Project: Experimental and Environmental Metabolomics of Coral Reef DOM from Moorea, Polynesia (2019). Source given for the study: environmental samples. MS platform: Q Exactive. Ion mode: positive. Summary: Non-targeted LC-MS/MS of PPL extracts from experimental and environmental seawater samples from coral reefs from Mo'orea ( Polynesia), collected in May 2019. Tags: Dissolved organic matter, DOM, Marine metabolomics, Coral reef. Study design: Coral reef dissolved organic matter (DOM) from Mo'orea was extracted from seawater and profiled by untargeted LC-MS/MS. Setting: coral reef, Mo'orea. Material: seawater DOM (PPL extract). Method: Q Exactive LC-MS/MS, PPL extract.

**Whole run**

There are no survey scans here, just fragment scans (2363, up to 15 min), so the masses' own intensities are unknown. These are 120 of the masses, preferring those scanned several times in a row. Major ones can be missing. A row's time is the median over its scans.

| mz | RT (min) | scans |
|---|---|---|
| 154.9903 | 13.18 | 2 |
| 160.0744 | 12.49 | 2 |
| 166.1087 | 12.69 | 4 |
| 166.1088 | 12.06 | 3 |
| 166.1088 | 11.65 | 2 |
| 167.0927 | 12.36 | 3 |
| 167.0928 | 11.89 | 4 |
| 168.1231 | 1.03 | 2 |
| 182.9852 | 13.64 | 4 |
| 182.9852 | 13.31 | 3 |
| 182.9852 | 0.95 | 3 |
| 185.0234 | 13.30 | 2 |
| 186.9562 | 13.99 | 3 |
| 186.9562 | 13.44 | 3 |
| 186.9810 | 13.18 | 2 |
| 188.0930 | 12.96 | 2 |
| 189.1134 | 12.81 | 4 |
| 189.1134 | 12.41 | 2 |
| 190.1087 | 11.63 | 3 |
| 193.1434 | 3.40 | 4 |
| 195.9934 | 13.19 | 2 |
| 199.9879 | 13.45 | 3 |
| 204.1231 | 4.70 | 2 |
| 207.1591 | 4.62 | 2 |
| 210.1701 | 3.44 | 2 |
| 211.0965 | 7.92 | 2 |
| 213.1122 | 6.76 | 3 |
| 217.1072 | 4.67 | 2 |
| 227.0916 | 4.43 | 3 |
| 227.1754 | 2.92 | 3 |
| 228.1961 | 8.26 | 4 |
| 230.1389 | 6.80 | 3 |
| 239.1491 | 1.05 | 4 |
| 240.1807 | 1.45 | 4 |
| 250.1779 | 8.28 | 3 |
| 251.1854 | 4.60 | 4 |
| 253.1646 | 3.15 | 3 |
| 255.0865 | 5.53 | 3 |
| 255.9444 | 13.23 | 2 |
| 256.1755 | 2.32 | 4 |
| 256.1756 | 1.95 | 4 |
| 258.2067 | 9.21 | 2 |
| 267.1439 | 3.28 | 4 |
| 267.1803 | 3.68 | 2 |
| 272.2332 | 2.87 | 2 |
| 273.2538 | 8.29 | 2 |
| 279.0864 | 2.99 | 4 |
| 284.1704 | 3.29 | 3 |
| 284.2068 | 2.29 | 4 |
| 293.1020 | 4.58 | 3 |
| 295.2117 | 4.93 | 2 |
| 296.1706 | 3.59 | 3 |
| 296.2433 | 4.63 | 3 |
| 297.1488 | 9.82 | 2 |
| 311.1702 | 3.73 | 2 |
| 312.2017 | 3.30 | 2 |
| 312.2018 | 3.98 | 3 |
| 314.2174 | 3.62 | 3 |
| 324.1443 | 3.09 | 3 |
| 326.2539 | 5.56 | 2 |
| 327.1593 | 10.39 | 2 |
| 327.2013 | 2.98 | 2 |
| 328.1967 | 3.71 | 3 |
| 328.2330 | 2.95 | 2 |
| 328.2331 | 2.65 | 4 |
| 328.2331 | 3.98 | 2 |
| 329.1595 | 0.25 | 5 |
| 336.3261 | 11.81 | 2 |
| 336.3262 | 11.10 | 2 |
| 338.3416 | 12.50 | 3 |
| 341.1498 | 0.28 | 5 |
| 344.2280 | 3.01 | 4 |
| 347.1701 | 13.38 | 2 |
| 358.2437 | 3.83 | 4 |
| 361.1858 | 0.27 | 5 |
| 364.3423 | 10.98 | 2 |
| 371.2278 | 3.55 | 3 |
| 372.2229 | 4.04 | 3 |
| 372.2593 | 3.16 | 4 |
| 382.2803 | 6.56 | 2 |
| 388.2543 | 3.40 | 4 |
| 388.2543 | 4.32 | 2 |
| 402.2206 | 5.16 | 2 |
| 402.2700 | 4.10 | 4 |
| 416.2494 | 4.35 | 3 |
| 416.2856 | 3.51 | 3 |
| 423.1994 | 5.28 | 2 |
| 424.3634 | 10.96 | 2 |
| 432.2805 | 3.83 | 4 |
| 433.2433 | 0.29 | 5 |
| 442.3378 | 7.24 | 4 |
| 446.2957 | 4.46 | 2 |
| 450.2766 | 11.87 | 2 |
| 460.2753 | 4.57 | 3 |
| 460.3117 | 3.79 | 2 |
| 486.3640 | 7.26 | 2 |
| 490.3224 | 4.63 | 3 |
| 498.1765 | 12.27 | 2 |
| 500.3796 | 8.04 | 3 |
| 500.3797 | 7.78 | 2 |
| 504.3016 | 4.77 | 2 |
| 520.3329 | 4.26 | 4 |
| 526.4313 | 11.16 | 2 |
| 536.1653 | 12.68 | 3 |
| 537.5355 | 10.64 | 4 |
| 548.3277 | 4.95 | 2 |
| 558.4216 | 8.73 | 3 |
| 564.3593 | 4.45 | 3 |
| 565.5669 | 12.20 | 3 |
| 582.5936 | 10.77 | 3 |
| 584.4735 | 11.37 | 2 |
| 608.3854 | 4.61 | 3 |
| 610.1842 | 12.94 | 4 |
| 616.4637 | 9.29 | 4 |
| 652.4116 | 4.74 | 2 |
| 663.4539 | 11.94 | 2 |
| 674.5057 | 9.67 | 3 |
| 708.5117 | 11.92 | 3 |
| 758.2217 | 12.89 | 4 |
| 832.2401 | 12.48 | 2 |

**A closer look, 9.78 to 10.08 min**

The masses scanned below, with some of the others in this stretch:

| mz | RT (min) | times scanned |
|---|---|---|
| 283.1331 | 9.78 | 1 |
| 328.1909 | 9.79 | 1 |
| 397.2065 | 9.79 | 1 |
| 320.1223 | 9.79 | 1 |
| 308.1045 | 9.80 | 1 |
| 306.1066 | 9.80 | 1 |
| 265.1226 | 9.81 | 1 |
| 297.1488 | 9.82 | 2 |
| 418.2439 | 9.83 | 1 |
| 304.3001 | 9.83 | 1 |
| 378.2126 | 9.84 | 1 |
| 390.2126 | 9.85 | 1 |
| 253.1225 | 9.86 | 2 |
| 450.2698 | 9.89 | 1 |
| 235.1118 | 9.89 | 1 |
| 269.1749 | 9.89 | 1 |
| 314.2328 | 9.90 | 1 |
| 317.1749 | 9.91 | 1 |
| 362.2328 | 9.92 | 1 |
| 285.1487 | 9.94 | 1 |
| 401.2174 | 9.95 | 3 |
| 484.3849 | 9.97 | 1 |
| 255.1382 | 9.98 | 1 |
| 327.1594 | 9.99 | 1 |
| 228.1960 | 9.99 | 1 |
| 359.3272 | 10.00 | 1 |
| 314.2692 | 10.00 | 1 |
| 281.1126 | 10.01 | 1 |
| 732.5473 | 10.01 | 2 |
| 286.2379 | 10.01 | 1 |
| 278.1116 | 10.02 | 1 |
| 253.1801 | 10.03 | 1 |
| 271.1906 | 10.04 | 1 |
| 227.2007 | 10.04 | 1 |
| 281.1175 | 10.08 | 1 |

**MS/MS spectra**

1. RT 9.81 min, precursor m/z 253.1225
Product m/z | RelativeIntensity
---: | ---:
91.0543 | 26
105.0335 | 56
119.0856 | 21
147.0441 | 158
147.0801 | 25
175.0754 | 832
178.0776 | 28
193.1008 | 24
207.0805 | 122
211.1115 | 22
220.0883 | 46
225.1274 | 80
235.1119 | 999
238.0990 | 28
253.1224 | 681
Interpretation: Assigned ions: 235.1119 C17H15O+, 207.0805 C15H11O+, 175.0754 C11H11O2+, 147.0441 C9H7O2+. Likely formula C17H16O2 ([M+H]+, ion C17H17O2+).

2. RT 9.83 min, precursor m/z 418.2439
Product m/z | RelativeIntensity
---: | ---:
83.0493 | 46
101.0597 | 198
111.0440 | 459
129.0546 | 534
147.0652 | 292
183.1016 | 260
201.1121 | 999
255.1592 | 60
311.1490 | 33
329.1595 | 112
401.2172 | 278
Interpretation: Formula C20H32O8, ion [M+NH4]+. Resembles (AA-BD)2 cylic (C1CCCC(=O)OCCCCOC(=O)CCCCC(=O)OCCCCOC1=O) but not peak for peak; possibly an isomer.

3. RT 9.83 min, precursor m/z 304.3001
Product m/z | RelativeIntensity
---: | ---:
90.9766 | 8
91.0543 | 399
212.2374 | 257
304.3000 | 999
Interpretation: [M]+ of C21H38N: Benzododecinium, CCCCCCCCCCCC[N+](C)(C)Cc1ccccc1, or an isomer much like it. Likely class: Benzene and substituted derivatives.

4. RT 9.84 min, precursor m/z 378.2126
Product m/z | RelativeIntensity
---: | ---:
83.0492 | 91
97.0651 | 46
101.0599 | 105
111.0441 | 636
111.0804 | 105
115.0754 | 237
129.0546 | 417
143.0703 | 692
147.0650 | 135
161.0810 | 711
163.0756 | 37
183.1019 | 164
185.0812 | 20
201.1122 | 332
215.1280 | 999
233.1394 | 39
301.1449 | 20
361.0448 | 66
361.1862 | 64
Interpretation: Assigned ions: 215.1280 C11H19O4+, 201.1122 C10H17O4+, 161.0810 C7H13O4+, 143.0703 C7H11O3+, 129.0546 C6H9O3+, 111.0441 C6H7O2+. Likely formula C17H28O8 ([M+NH4]+, ion C17H32NO8+). Likely class: Carboxylic acids and derivatives.
Structure candidates for C17H28O8 [M+NH4]+, most likely first: COC(=O)CCCCC(=O)OCCCCOC(=O)CCCCC(=O)O (in silico) (7%); O=C(O)CCCCCC(=O)OCCCCOC(=O)CCCCC(=O)O (in silico) (4%); other (89%)

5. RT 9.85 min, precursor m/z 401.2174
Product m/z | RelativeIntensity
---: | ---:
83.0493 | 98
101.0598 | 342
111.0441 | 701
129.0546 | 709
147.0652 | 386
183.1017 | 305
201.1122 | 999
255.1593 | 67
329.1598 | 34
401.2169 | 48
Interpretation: Ion formula C20H33O8+; adduct and structure open. Likely class: Carboxylic acids and derivatives.

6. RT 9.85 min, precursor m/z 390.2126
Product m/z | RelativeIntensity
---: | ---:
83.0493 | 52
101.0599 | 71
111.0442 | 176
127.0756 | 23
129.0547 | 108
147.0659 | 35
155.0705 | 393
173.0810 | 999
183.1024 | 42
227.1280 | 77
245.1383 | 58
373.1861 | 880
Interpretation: Fragment formulas: 373.1861 C18H29O8+, 173.0810 C8H13O4+, 155.0705 C8H11O3+, 111.0442 C6H7O2+. Likely formula C18H28O8 ([M+NH4]+, ion C18H32NO8+). Likely class: Carboxylic acids and derivatives.
Structure candidates for C18H28O8 [M+NH4]+, most likely first: O=C1CCCCC(=O)OCCOC(=O)CCCCC(=O)OCCCCO1 (in silico) (11%); other (89%)

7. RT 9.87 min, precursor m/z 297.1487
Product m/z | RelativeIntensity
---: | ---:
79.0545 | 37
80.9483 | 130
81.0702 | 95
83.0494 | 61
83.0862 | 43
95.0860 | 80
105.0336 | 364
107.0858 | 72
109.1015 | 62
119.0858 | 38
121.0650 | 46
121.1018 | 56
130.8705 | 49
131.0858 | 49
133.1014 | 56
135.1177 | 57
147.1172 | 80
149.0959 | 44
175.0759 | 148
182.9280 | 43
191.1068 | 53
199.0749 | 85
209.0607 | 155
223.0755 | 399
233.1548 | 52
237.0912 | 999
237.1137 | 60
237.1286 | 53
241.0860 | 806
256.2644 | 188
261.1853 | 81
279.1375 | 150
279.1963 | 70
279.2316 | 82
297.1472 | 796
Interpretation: Ion formula C19H21O3+; adduct and structure open.

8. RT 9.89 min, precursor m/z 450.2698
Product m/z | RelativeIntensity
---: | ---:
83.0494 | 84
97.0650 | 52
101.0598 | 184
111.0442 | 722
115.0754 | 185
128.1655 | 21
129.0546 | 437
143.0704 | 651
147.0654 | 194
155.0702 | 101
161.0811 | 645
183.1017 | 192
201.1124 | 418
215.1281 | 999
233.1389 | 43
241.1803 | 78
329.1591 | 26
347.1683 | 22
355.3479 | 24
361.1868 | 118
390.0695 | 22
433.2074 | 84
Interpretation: Fragment formulas: 215.1281 C11H19O4+, 111.0442 C6H7O2+. Likely formula C21H36O9 ([M+NH4]+, ion C21H40NO9+).

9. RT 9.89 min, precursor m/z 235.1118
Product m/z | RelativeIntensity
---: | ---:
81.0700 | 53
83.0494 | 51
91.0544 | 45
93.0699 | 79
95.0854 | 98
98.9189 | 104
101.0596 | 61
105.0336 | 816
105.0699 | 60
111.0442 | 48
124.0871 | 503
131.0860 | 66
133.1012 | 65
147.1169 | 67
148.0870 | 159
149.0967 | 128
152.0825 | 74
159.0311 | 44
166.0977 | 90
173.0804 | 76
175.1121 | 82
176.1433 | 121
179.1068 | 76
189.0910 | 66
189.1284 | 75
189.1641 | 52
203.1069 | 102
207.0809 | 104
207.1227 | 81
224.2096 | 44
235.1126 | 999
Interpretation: Tentative composition C17H15O+. This scan alone may not settle the call.

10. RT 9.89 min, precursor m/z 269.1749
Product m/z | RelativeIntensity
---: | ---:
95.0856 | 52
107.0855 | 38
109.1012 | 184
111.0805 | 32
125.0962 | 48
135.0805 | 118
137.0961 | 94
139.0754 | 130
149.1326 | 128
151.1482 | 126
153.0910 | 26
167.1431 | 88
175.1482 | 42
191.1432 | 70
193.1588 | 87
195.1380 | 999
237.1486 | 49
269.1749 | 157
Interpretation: Ion formula C15H25O4+; adduct and structure open.

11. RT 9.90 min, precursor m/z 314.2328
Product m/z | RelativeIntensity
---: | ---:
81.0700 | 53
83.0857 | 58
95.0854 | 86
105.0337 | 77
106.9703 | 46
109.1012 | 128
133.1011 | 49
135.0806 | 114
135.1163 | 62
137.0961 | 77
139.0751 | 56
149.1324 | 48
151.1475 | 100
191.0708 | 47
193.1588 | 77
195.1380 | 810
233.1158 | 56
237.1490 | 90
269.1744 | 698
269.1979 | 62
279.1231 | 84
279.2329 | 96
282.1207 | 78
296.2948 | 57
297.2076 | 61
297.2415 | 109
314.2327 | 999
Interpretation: Assigned product ions: 269.1744 C15H25O4+, 195.1380 C12H19O2+, 135.0806 C9H11O+, 109.1012 C8H13+. Ion formula C17H32NO4+; adduct and structure open.

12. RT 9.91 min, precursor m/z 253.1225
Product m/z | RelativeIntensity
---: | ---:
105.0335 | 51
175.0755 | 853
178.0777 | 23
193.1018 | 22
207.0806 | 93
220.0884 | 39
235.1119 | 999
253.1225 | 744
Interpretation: Fragments: 235.1119 C17H15O+, 207.0806 C15H11O+, 175.0755 C11H11O2+, 105.0335 C7H5O+. Likely formula C17H16O2 ([M+H]+, ion C17H17O2+).

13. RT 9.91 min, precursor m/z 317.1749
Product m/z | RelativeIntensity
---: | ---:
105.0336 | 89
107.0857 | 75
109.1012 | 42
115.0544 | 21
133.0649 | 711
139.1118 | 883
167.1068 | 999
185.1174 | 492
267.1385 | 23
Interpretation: Assigned product ions: 167.1068 C10H15O2+, 139.1118 C9H15O+. Likely formula C19H24O4 ([M+H]+, ion C19H25O4+).

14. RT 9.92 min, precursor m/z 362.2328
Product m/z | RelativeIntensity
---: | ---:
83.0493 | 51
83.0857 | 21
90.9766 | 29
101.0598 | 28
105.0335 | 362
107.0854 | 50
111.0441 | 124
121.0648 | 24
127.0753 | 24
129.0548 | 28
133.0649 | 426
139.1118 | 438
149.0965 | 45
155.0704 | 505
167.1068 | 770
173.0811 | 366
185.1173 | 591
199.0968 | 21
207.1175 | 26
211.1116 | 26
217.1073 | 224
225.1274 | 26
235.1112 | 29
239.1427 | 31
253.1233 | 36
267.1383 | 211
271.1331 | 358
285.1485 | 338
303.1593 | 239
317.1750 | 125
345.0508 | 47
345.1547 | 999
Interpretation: Fragment formulas: 185.1173 C10H17O3+, 167.1068 C10H15O2+, 155.0704 C8H11O3+. Tentative composition C21H32NO4+.

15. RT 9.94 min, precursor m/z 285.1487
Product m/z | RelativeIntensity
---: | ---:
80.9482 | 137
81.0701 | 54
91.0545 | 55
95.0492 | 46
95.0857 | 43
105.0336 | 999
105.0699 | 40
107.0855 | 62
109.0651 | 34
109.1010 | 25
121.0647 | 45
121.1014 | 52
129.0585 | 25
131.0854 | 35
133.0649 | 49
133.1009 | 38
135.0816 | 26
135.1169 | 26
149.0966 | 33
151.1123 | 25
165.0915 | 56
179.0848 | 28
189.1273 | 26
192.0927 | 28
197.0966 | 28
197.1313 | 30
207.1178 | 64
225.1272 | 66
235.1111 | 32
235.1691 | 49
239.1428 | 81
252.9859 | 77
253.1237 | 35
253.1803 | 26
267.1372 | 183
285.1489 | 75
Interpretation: Peaks explained: 267.1372 C18H19O2+, 239.1428 C17H19O+, 105.0336 C7H5O+. Ion formula C18H21O3+; adduct and structure open.

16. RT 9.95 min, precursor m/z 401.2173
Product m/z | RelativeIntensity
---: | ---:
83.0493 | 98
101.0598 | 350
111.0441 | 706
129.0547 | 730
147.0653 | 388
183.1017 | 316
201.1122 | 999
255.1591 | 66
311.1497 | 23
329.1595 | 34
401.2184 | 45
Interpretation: Fragment formulas: 201.1122 C10H17O4+, 183.1017 C10H15O3+, 147.0653 C6H11O4+, 129.0547 C6H9O3+, 111.0441 C6H7O2+, 101.0598 C5H9O2+. Ion formula C20H33O8+; adduct and structure open. Likely class: Carboxylic acids and derivatives.

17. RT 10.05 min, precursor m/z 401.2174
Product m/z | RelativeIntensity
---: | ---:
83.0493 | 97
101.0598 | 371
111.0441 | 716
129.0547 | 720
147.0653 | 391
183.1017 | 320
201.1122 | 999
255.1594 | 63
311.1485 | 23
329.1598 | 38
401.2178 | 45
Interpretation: Ion formula C20H33O8+; adduct and structure open. Likely class: Carboxylic acids and derivatives.

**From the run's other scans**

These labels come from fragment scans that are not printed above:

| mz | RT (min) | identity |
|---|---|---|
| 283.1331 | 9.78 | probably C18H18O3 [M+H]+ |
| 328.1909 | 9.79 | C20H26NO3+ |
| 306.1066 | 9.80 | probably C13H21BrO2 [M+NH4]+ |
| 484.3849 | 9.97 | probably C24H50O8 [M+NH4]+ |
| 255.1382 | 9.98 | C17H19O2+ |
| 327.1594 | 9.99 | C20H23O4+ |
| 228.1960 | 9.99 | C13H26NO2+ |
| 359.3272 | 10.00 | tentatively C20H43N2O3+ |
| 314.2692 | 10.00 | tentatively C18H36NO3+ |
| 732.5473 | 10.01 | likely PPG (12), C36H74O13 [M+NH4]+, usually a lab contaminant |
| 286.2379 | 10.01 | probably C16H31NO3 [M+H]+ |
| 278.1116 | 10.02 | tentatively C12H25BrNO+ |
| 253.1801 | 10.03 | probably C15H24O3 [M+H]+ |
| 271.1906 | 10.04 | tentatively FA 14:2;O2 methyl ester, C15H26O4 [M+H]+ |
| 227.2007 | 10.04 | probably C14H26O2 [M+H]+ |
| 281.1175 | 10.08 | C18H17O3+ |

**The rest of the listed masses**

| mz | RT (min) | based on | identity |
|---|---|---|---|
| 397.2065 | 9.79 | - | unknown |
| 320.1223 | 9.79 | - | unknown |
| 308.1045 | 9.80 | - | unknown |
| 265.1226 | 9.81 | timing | probably [M+H-H2O]+ of the molecule that gives 283.1331 (C18H18O3) |
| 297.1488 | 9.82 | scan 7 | C19H21O3+ |
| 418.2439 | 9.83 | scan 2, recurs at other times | tentatively (AA-BD)2 cylic or an isomer, C20H32O8 [M+NH4]+, usually a lab contaminant (perhaps background, or a peak's tail) |
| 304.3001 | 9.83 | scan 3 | Benzododecinium or an isomer, C21H38N [M]+, usually a lab contaminant |
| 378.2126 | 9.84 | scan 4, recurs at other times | probably C17H28O8 [M+NH4]+ (perhaps background, or a peak's tail) |
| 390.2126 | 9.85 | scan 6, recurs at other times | probably C18H28O8 [M+NH4]+ (perhaps background, or a peak's tail) |
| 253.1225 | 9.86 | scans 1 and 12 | probably C17H16O2 [M+H]+ |
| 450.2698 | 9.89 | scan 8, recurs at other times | probably C21H36O9 [M+NH4]+ (perhaps background, or a peak's tail) |
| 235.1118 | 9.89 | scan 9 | tentatively C17H15O+ |
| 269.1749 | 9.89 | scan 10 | C15H25O4+ |
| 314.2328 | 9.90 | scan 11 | C17H32NO4+ |
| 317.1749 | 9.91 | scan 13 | probably C19H24O4 [M+H]+ |
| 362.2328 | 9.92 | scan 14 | tentatively C21H32NO4+ |
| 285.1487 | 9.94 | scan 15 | C18H21O3+ |
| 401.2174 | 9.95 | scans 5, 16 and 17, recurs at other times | C20H33O8+ (perhaps background, or a peak's tail) |
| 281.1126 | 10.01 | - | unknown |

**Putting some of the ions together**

- At 9.78 min, 2 masses probably come from one molecule, C18H18O3: 283.1331 [M+H]+ and 265.1226 [M+H-H2O]+.